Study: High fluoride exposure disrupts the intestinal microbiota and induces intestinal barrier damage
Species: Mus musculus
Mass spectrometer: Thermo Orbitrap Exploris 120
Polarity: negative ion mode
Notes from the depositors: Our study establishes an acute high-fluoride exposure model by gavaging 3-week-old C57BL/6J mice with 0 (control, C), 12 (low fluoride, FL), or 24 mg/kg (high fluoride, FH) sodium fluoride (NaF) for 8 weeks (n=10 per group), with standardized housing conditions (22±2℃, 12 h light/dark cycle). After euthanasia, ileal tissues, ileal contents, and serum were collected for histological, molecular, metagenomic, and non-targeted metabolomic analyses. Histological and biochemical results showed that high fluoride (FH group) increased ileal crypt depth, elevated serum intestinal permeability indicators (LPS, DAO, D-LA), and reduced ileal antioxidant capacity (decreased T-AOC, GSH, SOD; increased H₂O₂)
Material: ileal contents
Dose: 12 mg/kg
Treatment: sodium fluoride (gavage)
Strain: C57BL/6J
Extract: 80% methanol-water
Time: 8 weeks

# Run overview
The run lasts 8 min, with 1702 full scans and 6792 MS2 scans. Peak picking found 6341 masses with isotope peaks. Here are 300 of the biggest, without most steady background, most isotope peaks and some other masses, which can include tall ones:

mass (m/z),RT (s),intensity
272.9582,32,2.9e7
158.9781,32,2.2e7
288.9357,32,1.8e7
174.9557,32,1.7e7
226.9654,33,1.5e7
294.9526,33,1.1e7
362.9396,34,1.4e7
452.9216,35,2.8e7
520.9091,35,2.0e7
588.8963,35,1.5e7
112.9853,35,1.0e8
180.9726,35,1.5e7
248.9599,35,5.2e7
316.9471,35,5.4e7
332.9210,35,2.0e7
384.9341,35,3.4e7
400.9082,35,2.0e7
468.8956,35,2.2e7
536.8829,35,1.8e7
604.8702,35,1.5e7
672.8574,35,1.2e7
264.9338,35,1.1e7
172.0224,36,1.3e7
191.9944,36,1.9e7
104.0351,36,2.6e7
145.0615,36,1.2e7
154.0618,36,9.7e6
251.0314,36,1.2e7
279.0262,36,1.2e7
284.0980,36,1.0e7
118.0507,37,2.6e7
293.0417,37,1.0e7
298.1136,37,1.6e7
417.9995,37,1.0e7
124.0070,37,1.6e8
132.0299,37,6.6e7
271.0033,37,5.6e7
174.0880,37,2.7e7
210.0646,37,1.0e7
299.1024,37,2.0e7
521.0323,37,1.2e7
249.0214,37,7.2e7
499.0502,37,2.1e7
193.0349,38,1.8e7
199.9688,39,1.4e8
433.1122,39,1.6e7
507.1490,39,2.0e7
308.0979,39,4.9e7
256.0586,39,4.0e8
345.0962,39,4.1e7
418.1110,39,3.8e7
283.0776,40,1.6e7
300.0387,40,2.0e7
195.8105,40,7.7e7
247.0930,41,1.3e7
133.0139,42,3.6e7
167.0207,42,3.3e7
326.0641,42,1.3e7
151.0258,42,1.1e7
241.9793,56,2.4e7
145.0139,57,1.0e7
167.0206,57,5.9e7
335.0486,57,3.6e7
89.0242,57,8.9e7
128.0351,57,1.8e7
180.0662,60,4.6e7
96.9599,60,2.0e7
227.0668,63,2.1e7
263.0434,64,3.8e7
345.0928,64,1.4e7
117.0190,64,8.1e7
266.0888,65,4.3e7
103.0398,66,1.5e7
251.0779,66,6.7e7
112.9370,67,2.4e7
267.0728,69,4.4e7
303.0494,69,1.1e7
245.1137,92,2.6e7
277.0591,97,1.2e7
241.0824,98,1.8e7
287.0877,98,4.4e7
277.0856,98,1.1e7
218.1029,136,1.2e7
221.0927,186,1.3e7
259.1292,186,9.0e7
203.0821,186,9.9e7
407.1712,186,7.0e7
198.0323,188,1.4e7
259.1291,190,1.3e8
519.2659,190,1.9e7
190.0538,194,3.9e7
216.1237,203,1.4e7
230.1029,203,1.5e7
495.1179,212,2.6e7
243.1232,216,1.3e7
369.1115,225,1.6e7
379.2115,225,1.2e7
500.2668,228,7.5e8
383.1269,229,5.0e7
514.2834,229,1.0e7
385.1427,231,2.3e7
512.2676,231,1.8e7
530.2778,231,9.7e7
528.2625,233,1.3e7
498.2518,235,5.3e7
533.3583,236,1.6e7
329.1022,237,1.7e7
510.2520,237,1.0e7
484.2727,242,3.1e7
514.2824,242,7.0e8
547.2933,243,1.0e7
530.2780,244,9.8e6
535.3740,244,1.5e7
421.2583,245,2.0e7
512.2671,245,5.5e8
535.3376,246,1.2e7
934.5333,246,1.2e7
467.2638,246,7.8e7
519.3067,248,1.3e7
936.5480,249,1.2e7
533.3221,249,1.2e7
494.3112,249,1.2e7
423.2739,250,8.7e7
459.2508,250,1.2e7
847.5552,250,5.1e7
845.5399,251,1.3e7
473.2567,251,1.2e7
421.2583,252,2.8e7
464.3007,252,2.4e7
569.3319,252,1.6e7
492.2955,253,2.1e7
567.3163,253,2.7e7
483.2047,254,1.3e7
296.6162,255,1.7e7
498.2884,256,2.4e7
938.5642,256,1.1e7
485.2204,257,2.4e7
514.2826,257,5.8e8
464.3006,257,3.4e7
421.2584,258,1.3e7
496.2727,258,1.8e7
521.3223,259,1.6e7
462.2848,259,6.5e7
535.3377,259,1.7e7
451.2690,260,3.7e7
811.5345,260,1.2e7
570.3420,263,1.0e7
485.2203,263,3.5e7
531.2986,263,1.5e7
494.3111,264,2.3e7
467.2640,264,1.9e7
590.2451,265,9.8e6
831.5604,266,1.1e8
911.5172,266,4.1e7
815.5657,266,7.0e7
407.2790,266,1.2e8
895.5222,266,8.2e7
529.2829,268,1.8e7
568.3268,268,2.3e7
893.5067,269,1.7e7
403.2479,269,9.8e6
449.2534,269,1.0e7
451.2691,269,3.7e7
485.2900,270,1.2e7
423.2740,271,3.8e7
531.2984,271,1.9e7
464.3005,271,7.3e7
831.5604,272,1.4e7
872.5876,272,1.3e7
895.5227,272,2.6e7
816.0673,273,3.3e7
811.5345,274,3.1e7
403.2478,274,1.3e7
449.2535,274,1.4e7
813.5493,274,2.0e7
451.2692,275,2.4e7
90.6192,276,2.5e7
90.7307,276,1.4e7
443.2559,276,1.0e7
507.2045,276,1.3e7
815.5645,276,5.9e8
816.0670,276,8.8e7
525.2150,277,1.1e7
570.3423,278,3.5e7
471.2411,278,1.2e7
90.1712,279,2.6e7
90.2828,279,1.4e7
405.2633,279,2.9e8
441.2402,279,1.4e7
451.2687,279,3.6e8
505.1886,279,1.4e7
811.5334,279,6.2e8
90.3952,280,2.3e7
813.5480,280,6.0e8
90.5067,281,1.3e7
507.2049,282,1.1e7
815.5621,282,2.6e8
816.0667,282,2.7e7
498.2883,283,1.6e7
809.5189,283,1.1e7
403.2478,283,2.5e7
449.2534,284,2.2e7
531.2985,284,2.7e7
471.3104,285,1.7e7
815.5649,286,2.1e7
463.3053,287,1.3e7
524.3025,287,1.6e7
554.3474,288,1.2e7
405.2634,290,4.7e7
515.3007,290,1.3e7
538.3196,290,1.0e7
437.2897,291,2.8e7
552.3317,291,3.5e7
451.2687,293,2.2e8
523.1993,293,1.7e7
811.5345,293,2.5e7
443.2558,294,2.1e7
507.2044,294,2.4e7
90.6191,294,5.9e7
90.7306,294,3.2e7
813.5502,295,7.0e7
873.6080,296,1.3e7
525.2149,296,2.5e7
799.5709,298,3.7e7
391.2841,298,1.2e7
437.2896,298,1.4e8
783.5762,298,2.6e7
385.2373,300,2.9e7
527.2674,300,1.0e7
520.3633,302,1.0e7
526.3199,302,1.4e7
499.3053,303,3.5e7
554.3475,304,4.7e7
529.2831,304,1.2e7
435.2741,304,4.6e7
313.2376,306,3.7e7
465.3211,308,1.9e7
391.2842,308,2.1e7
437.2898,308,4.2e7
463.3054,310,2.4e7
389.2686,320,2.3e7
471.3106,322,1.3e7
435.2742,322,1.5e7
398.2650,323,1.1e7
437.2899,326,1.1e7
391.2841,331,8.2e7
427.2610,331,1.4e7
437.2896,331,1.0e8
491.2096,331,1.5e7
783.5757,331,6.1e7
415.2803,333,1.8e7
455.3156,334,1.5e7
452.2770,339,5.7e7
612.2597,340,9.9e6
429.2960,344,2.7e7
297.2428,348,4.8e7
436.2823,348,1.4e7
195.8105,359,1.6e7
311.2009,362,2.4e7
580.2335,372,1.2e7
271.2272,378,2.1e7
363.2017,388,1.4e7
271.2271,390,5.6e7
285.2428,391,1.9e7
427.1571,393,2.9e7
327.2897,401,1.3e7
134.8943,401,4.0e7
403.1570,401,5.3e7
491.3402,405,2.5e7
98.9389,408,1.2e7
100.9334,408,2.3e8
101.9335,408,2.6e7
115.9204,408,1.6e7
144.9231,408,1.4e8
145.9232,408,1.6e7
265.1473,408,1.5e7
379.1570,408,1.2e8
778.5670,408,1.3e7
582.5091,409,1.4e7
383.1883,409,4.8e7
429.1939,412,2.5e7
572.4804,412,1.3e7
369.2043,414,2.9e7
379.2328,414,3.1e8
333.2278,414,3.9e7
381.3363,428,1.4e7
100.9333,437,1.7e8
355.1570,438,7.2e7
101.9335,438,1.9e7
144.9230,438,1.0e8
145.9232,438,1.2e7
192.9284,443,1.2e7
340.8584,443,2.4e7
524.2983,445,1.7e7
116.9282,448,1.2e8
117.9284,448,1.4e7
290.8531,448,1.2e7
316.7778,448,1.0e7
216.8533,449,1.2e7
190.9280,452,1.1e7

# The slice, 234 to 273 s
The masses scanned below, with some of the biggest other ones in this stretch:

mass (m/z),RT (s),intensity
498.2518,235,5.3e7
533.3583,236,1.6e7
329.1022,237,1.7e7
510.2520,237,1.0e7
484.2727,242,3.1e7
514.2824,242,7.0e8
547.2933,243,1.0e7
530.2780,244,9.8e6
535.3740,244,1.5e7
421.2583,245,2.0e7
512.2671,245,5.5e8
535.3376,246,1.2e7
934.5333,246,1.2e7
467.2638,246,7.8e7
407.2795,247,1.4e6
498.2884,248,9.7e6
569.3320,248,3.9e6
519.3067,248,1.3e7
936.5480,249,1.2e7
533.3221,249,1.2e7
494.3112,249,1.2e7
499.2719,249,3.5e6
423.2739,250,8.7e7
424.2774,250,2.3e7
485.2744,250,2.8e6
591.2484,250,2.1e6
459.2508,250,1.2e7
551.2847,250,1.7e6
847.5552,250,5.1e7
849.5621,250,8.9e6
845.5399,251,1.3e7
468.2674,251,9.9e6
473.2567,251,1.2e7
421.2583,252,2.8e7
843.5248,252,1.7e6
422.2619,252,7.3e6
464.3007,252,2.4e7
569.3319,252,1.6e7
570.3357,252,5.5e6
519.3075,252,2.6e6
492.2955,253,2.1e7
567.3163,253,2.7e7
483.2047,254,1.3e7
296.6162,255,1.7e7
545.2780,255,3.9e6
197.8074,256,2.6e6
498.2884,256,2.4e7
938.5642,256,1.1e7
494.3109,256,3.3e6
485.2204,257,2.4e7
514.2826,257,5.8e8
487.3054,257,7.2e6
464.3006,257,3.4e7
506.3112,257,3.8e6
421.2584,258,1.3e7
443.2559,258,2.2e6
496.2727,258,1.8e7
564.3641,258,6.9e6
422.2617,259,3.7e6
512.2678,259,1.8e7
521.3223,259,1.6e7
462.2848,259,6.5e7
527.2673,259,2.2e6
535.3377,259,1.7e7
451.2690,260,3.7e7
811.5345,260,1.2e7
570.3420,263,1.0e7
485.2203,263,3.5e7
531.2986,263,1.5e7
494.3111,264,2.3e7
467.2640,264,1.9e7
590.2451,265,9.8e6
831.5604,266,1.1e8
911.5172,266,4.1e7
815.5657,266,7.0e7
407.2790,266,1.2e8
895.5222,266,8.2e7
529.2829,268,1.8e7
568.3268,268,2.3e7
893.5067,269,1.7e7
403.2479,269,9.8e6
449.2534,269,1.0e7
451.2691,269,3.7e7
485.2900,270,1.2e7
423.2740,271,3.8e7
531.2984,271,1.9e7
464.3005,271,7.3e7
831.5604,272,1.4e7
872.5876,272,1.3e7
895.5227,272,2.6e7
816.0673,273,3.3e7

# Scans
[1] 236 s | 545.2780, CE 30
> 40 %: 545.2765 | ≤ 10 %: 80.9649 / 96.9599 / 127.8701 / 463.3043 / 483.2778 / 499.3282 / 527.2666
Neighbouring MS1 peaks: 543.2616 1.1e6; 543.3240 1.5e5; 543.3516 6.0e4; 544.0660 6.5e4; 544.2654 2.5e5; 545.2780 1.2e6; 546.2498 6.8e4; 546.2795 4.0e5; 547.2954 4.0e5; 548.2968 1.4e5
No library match. Tentative formulas, best first: C27H45O9S-, score 0.86. Assuming C27H45O9S-: peaks explained: 527.2666 C27H43O8S-, 483.2778 C26H43O6S-, 463.3043 C27H43O6-, 96.9599 HO4S-, 80.9649 HO3S-. Neutral losses: H2O to 527.2666.

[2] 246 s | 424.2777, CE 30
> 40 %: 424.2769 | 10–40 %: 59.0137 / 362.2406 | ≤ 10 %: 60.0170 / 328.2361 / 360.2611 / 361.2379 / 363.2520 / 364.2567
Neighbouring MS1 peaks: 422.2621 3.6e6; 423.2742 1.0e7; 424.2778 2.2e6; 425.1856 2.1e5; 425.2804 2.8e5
Composition C24H39O6-; not identified further. What was isolated is the M+1 isotope of that ion. Confidence 0.97.

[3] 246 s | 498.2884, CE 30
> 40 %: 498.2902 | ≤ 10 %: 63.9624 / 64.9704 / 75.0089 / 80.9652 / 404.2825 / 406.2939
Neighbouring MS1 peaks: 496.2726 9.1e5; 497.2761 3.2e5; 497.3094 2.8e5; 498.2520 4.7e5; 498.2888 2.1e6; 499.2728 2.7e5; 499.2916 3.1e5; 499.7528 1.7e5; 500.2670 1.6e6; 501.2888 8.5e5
Likely formula C26H45NO6S ([M-H]-, ion C26H44NO6S-).

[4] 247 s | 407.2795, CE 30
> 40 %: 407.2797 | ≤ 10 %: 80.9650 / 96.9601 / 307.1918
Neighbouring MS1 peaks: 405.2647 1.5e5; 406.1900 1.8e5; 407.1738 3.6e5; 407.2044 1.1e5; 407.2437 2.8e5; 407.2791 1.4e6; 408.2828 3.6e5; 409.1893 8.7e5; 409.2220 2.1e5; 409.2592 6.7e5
Composition C24H39O5-; not identified further.

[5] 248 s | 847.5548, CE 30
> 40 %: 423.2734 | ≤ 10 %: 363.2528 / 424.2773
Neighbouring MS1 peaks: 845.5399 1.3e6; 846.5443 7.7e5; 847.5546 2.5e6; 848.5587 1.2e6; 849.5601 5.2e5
Ion formula probably C48H79O12-. Confidence 0.54.
Fragment ions: 423.2734 = C24H39O6-

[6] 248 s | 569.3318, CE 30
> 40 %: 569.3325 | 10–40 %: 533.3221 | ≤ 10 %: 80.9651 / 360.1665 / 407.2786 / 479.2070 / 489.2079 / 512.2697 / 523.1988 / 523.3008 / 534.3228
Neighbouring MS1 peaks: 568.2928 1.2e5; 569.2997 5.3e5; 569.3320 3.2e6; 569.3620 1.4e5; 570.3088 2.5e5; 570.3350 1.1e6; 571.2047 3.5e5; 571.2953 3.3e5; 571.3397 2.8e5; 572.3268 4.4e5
Ion formula probably C30H49O10-. A better scan would help confirm this.

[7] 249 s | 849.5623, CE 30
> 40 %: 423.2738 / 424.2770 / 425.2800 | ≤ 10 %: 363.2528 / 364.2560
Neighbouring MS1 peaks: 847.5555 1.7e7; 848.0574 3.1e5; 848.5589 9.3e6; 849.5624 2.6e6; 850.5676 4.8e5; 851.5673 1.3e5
Ion formula probably C48H79O12-. What was isolated is the M+2 isotope of that ion. Confidence 0.69.

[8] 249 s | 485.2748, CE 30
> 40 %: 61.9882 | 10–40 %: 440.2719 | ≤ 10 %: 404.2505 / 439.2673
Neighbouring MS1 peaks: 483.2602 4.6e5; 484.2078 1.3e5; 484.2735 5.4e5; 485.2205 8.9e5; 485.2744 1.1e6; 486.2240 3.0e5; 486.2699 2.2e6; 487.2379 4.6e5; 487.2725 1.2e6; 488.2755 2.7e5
Composition C25H41O9-; not identified further. A better scan would help confirm this. Some main peaks are unassigned, so the spectrum may be mixed.

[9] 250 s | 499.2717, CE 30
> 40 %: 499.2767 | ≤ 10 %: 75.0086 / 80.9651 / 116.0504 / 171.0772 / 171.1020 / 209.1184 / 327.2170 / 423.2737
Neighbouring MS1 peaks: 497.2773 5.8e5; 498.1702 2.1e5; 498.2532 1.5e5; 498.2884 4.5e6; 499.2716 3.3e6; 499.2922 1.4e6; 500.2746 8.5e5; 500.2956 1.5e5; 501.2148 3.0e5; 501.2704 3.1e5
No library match. Tentative formulas, best first: C26H43O7S-, score 0.31.

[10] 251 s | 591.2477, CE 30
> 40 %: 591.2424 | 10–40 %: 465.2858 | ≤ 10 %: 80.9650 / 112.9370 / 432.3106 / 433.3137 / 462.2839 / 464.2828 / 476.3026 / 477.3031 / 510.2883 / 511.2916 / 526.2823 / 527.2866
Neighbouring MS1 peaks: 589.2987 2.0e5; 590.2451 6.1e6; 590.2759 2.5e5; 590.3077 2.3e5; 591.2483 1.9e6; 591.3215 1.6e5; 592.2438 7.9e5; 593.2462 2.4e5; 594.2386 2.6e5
Likely formula C27H45NO9S2 ([M-H]-, ion C27H44NO9S2-). Confidence 0.85. Likely class: Steroids and steroid derivatives. What was isolated is the M+1 isotope of that ion.

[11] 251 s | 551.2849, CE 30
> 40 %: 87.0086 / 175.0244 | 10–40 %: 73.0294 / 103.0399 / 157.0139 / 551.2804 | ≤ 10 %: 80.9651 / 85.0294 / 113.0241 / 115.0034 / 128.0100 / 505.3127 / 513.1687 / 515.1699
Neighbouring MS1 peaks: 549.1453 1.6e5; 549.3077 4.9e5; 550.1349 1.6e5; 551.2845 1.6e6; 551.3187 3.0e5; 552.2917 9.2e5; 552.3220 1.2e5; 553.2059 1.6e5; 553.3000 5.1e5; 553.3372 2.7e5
Ion formula probably C29H43O10-. Confidence 0.58.
Fragment ions: 73.0294 = C3H5O2-; 85.0294 = C4H5O2-; 87.0086 = C3H3O3-; 103.0399 = C4H7O3-; 113.0241 = C5H5O3-; 115.0034 = C4H3O4-; 157.0139 = C6H5O5-; 175.0244 = C6H7O6-; 551.2804 = C29H43O10- precursor

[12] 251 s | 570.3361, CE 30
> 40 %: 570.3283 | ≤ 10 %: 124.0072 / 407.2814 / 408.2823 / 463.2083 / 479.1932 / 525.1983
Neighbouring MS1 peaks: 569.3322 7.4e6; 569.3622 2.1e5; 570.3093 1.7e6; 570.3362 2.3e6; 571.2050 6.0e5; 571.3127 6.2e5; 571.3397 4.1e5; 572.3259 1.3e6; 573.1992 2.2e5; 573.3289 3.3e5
Ion formula probably C30H49O10-. What was isolated is the M+1 isotope of that ion.

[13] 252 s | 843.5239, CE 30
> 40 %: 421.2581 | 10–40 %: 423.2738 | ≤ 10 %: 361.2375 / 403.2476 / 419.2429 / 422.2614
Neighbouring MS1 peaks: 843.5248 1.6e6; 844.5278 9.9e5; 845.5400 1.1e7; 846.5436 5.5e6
Ion formula probably C48H75O12-. Confidence 0.84.
Fragment ions: 403.2476 = C24H35O5-; 419.2429 = C24H35O6-; 421.2581 = C24H37O6-; 423.2738 = C24H39O6-

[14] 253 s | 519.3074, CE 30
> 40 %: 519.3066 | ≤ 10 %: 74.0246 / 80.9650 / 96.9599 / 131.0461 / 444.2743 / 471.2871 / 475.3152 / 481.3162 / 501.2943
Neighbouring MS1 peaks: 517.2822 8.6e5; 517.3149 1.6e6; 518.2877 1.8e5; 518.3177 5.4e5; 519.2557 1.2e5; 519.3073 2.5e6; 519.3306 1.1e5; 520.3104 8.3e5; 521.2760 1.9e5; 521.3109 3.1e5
Composition C28H43N2O7-; not identified further. A better scan would help confirm this.

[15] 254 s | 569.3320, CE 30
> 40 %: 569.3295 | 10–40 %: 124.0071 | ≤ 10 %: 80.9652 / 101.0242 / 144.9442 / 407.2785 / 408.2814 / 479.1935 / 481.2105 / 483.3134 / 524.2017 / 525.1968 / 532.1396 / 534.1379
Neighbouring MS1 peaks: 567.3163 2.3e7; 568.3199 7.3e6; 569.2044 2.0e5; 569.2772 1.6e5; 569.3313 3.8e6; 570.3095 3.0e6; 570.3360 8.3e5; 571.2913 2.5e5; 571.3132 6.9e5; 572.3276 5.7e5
Ion formula probably C30H49O10-. A better scan would help confirm this.

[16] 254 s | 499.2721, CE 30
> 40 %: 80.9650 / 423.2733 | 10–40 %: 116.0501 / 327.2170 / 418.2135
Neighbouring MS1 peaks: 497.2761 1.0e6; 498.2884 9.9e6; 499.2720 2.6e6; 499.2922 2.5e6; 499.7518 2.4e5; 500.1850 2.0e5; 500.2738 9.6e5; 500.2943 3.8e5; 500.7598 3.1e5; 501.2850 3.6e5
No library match. Tentative formulas, best first: C26H43O7S-, score 0.31. The spectrum may be mixed.

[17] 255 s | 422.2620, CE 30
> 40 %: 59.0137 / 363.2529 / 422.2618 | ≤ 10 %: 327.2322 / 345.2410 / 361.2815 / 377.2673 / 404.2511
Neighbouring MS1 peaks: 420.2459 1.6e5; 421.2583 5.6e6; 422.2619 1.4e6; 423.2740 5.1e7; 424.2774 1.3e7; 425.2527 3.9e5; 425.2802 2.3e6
Ion formula probably C24H37O6-. What was isolated is the M+1 isotope of that ion. Confidence 0.88.

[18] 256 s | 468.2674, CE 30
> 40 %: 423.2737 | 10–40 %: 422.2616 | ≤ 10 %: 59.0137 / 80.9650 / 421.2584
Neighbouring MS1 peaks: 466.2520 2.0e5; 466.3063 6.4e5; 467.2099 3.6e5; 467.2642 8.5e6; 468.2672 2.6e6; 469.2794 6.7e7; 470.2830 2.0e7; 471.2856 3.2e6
Composition C25H39O8-; not identified further. What was isolated is the M+1 isotope of that ion. Confidence 0.98.

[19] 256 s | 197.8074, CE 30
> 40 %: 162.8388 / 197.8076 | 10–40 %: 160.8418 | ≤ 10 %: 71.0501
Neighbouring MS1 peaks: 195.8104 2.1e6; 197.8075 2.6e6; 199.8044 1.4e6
Likely inorganic or metal-containing ion. A better scan would help confirm this. Confidence 0.78.

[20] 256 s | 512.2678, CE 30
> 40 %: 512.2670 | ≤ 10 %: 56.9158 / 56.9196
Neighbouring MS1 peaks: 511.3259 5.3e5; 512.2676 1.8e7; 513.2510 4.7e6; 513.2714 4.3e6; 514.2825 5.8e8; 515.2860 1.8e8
Ion formula probably C26H42NO7S-. This ion alone may not settle the call.

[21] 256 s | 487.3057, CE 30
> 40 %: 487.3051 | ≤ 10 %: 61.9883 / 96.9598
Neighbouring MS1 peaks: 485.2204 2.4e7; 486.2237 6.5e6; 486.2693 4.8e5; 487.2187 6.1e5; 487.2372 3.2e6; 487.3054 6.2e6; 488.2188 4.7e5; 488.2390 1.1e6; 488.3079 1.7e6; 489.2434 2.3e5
Ion formula probably C29H43O6-. This ion alone may not settle the call.

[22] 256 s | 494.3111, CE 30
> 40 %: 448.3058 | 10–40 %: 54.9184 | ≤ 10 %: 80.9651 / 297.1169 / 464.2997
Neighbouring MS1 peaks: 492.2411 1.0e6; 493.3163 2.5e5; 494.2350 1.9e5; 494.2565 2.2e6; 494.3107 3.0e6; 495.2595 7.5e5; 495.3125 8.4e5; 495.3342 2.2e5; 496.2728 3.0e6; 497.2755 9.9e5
Composition C27H44NO7-; not identified further. A better scan would help confirm this. Confidence 0.98.
Fragment ions: 448.3058 = C26H42NO5- (CH2O2 lost); 464.2997 = C26H42NO6- (CH2O lost)

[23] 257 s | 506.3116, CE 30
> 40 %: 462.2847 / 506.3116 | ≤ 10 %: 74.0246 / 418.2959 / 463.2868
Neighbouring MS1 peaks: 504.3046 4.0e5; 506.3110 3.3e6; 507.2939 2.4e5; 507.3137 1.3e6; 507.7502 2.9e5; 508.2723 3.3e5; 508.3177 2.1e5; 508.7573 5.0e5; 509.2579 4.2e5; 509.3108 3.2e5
Likely formula C28H45NO7 ([M-H]-, ion C28H44NO7-). Confidence 0.99. Likely class: Steroids and steroid derivatives.
Fragment ions: 74.0246 = C2H4NO2-; 462.2847 = C26H40NO6- (C2H4O lost); 506.3116 = C28H44NO7- precursor

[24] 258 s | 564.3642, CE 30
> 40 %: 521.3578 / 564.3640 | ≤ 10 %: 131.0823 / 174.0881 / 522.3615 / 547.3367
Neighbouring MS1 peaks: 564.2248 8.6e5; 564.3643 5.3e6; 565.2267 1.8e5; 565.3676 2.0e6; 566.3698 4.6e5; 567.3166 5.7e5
Likely formula C30H51N3O7 ([M-H]-, ion C30H50N3O7-). Confidence 0.99.
Fragment ions: 521.3578 = C29H49N2O6- (HNCO lost); 547.3367 = C30H47N2O7- (NH3 lost); 564.3640 = C30H50N3O7- precursor

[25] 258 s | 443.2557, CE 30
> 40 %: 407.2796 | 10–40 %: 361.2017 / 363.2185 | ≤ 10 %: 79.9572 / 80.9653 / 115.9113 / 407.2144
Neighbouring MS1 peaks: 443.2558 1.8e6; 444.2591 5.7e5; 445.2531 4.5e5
[M+Cl]- of C24H40O5; best candidate, uncertain: cholic acid, CC(CCC(=O)O)C1CCC2C3C(O)CC4CC(O)CCC4(C)C3CC(O)C12C. Confidence 0.61.
Possible structures for C24H40O5 [M+Cl]- (probability): cholic acid, CC(CCC(=O)O)C1CCC2C3C(O)CC4CC(O)CCC4(C)C3CC(O)C12C: 0.61; 3alpha,11beta,12beta-Trihydroxy-5beta-cholan-24-oic Acid, CC(CCC(=O)O)C1CCC2C3CCC4CC(O)CCC4(C)C3C(O)C(O)C12C: 0.07; Muricholic acid, CC(CCC(=O)O)C1CCC2C3C(O)C(O)C4CC(O)CCC4(C)C3CCC12C: 0.07; 1,3,12-Trihydroxycholan-24-oic acid, CC(CCC(=O)O)C1CCC2C3CCC4CC(O)CC(O)C4(C)C3CC(O)C12C: 0.05; CC(CCC(=O)O)C1CCC2C3C(O)CC4CC(O)CCC4(C)C3C(O)CC12C: 0.04; not listed: 0.16
Fragment ions: 407.2796 = C24H39O5- (HCl lost)

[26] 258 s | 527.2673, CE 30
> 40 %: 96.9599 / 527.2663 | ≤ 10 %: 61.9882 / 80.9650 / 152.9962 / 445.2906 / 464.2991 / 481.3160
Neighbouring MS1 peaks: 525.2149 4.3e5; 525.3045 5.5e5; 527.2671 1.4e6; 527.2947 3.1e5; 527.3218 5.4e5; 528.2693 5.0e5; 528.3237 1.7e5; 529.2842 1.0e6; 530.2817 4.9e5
Ion formula probably C27H43O8S-. This ion alone may not settle the call. Confidence 0.73.
Fragment ions: 80.9650 = HO3S-; 96.9599 = HO4S-; 527.2663 = C27H43O8S- precursor

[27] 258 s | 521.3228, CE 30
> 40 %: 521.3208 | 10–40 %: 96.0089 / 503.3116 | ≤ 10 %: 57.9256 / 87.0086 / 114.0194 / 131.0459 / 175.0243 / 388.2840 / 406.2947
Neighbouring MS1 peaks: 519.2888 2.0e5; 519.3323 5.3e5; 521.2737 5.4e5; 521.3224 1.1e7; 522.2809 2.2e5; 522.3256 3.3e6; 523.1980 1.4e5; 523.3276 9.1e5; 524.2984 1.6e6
Composition C28H45N2O7-; not identified further. Confidence 0.97. Likely class: Steroids and steroid derivatives.
Fragment ions: 87.0086 = C3H3O3-; 96.0089 = C4H2NO2-; 114.0194 = C4H4NO3-; 131.0459 = C4H7N2O3-; 175.0243 = C6H7O6-; 388.2840 = C24H38NO3-; 406.2947 = C24H40NO4-; 503.3116 = C28H43N2O6- (H2O lost); 521.3208 = C28H45N2O7- precursor

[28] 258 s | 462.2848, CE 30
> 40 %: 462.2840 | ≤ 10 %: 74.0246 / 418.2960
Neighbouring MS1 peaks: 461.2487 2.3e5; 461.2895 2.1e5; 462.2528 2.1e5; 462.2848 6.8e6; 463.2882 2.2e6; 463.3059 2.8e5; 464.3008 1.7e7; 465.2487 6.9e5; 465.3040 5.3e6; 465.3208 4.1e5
Likely formula C26H41NO6 ([M-H]-, ion C26H40NO6-). Confidence 0.98. Likely class: Steroids and steroid derivatives.
Fragment ions: 74.0246 = C2H4NO2-; 418.2960 = C25H40NO4- (CO2 lost); 462.2840 = C26H40NO6- precursor

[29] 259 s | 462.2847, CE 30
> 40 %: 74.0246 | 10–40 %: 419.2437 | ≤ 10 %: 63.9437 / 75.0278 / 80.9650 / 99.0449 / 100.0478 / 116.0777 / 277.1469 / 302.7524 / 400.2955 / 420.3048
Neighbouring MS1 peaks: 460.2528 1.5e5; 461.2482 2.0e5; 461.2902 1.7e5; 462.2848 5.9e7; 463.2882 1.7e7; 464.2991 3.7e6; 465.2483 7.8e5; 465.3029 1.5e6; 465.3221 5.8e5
Ion formula probably C26H40NO6-. Confidence 0.51.
Fragment ions: 74.0246 = C2H4NO2-; 99.0449 = C5H7O2-; 419.2437 = C24H35O6- (C2H5N lost)

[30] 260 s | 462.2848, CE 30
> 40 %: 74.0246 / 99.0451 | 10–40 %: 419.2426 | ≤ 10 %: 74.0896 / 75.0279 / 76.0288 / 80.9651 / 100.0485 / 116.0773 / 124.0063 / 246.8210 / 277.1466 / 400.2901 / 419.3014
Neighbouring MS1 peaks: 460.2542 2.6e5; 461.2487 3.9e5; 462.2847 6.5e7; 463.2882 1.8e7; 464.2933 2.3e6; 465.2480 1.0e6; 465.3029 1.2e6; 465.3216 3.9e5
Likely formula C26H41NO6 ([M-H]-, ion C26H40NO6-). Confidence 0.88.
Possible structures for C26H41NO6 [M-H]- (probability): 7-oxo-glycodeoxycholate, CC(CCC(=O)NCC(=O)O)C1CCC2C3C(=O)CC4CC(O)CCC4(C)C3CC(O)C12C: 0.38; not listed: 0.62
Fragment ions: 74.0246 = C2H4NO2-; 99.0451 = C5H7O2-; 419.2426 = C24H35O6- (C2H5N lost)

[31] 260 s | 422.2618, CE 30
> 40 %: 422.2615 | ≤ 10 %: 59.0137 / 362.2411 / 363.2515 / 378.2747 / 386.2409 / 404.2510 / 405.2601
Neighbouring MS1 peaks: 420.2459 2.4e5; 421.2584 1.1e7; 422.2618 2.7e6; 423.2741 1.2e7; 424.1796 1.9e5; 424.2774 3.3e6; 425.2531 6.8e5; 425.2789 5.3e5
Composition C24H37O6-; not identified further. What was isolated is the M+1 isotope of that ion.

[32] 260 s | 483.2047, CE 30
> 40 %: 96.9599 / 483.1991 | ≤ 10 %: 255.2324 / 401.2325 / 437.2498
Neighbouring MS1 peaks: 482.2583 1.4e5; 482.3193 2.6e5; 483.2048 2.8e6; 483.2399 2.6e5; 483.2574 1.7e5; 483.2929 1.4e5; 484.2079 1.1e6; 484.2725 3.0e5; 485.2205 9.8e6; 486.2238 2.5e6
Ion formula probably C24H35O8S-. Confidence 0.67.
Fragment ions: 96.9599 = HO4S-; 483.1991 = C24H35O8S- precursor

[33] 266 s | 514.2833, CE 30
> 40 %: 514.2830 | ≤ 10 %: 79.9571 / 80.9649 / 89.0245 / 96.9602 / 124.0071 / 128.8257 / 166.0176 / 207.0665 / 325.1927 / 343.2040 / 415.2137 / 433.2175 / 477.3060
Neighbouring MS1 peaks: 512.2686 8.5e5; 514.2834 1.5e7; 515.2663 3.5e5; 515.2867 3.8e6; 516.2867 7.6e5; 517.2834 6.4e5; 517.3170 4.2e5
Ion formula probably C26H44NO7S-. Confidence 0.79.
Possible structures for C26H45NO7S [M-H]- (probability): CC(CCC(=O)NCCS(=O)(=O)O)C1CCC2C3(O)CCC4CC(O)CCC4(C)C3CC(O)C12C: 0.25; CC1CC(O)CC2CC(O)C3C(CC(O)C4(C)C(C(C)CCC(=O)NCCS(=O)(=O)O)CCC34)C12: 0.05; not listed: 0.70
Fragment ions: 80.9649 = HO3S-; 89.0245 = C3H5O3-; 96.9602 = HO4S-; 124.0071 = C2H6NO3S-; 166.0176 = C4H8NO4S-; 207.0665 = C11H11O4-; 514.2830 = C26H44NO7S- precursor

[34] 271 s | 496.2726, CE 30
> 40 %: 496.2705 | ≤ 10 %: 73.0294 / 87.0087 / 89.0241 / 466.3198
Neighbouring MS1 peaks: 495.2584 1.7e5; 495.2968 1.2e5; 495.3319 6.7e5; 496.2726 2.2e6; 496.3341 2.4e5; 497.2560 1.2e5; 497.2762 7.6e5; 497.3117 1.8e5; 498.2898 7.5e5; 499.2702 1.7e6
Ion formula probably C26H42NO6S-. This ion alone may not settle the call. Confidence 0.69.
Fragment ions: 73.0294 = C3H5O2-; 87.0087 = C3H3O3-; 89.0241 = C3H5O3-; 496.2705 = C26H42NO6S- precursor

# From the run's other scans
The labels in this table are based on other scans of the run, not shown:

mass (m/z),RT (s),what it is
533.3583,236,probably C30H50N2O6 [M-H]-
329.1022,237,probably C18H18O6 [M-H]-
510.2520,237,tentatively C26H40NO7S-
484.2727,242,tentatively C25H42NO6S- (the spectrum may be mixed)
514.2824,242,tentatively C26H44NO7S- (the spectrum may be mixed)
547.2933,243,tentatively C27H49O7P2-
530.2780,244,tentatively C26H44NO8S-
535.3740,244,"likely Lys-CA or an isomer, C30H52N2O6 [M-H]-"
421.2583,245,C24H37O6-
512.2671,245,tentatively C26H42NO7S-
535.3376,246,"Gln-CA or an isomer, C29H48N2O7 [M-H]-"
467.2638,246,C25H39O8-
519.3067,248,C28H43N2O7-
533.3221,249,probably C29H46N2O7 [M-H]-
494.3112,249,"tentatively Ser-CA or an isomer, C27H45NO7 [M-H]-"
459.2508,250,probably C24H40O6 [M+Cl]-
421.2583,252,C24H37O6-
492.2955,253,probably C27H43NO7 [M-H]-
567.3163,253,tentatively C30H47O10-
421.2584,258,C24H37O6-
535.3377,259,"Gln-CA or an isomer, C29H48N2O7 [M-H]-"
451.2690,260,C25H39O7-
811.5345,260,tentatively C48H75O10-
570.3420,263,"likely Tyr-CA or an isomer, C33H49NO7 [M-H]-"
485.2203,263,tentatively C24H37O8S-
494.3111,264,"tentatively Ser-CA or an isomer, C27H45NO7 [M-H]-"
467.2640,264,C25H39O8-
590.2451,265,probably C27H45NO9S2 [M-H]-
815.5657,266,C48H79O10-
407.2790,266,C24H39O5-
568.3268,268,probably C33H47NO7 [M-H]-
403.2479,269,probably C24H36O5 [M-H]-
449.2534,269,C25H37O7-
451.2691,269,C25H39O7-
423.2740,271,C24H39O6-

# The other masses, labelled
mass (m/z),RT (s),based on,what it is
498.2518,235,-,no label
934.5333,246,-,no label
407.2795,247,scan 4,probably C24H39O5-
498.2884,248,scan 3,probably C26H45NO6S [M-H]-
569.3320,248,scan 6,tentatively C30H49O10-
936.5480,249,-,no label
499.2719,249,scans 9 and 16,no label
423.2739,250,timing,probably [M-H]- of the molecule that gives 459.2508 (C24H40O6)
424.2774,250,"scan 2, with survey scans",probably an isotope peak of 423.2739
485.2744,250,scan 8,probably C25H41O9- (the spectrum may be mixed)
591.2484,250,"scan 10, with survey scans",probably an isotope peak of 590.2454
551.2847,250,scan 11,tentatively C29H43O10-
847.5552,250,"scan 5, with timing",probably [2M-H]- of the molecule that gives 459.2508 (C24H40O6)
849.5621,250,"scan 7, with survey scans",probably an isotope peak of 847.5552
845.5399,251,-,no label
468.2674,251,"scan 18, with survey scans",probably an isotope peak of 467.2639
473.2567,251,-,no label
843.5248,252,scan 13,tentatively C48H75O12-
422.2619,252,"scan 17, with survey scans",probably an isotope peak of 421.2583
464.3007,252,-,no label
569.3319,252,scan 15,tentatively C30H49O10-
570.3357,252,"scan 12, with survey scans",probably an isotope peak of 569.3319
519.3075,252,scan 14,probably C28H43N2O7-
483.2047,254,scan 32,tentatively C24H35O8S-
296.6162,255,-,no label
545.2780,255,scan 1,no label
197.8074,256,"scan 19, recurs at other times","probably an inorganic or metal-containing ion (perhaps background, or a peak's tail)"
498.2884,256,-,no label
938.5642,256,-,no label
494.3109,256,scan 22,probably C27H44NO7-
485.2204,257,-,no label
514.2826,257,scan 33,tentatively C26H44NO7S-
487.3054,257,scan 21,tentatively C29H43O6-
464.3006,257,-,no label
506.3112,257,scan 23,probably C28H45NO7 [M-H]-
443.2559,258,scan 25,"tentatively cholic acid, C24H40O5 [M+Cl]-"
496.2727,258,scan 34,tentatively C26H42NO6S-
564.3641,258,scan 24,probably C30H51N3O7 [M-H]-
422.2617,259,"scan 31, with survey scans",probably an isotope peak of 421.2584
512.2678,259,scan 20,tentatively C26H42NO7S-
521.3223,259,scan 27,C28H45N2O7-
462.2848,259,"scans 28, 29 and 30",probably C26H41NO6 [M-H]-
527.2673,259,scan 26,tentatively C27H43O8S-
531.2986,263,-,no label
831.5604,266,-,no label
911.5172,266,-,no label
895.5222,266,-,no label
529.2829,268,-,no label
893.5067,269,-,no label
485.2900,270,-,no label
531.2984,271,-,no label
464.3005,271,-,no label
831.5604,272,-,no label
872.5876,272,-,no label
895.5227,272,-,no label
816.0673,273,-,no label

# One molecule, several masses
- At 250 s, 3 masses probably come from one molecule, C24H40O6: 459.2508 [M+Cl]-, 423.2739 [M-H]- and 847.5552 [2M-H]-.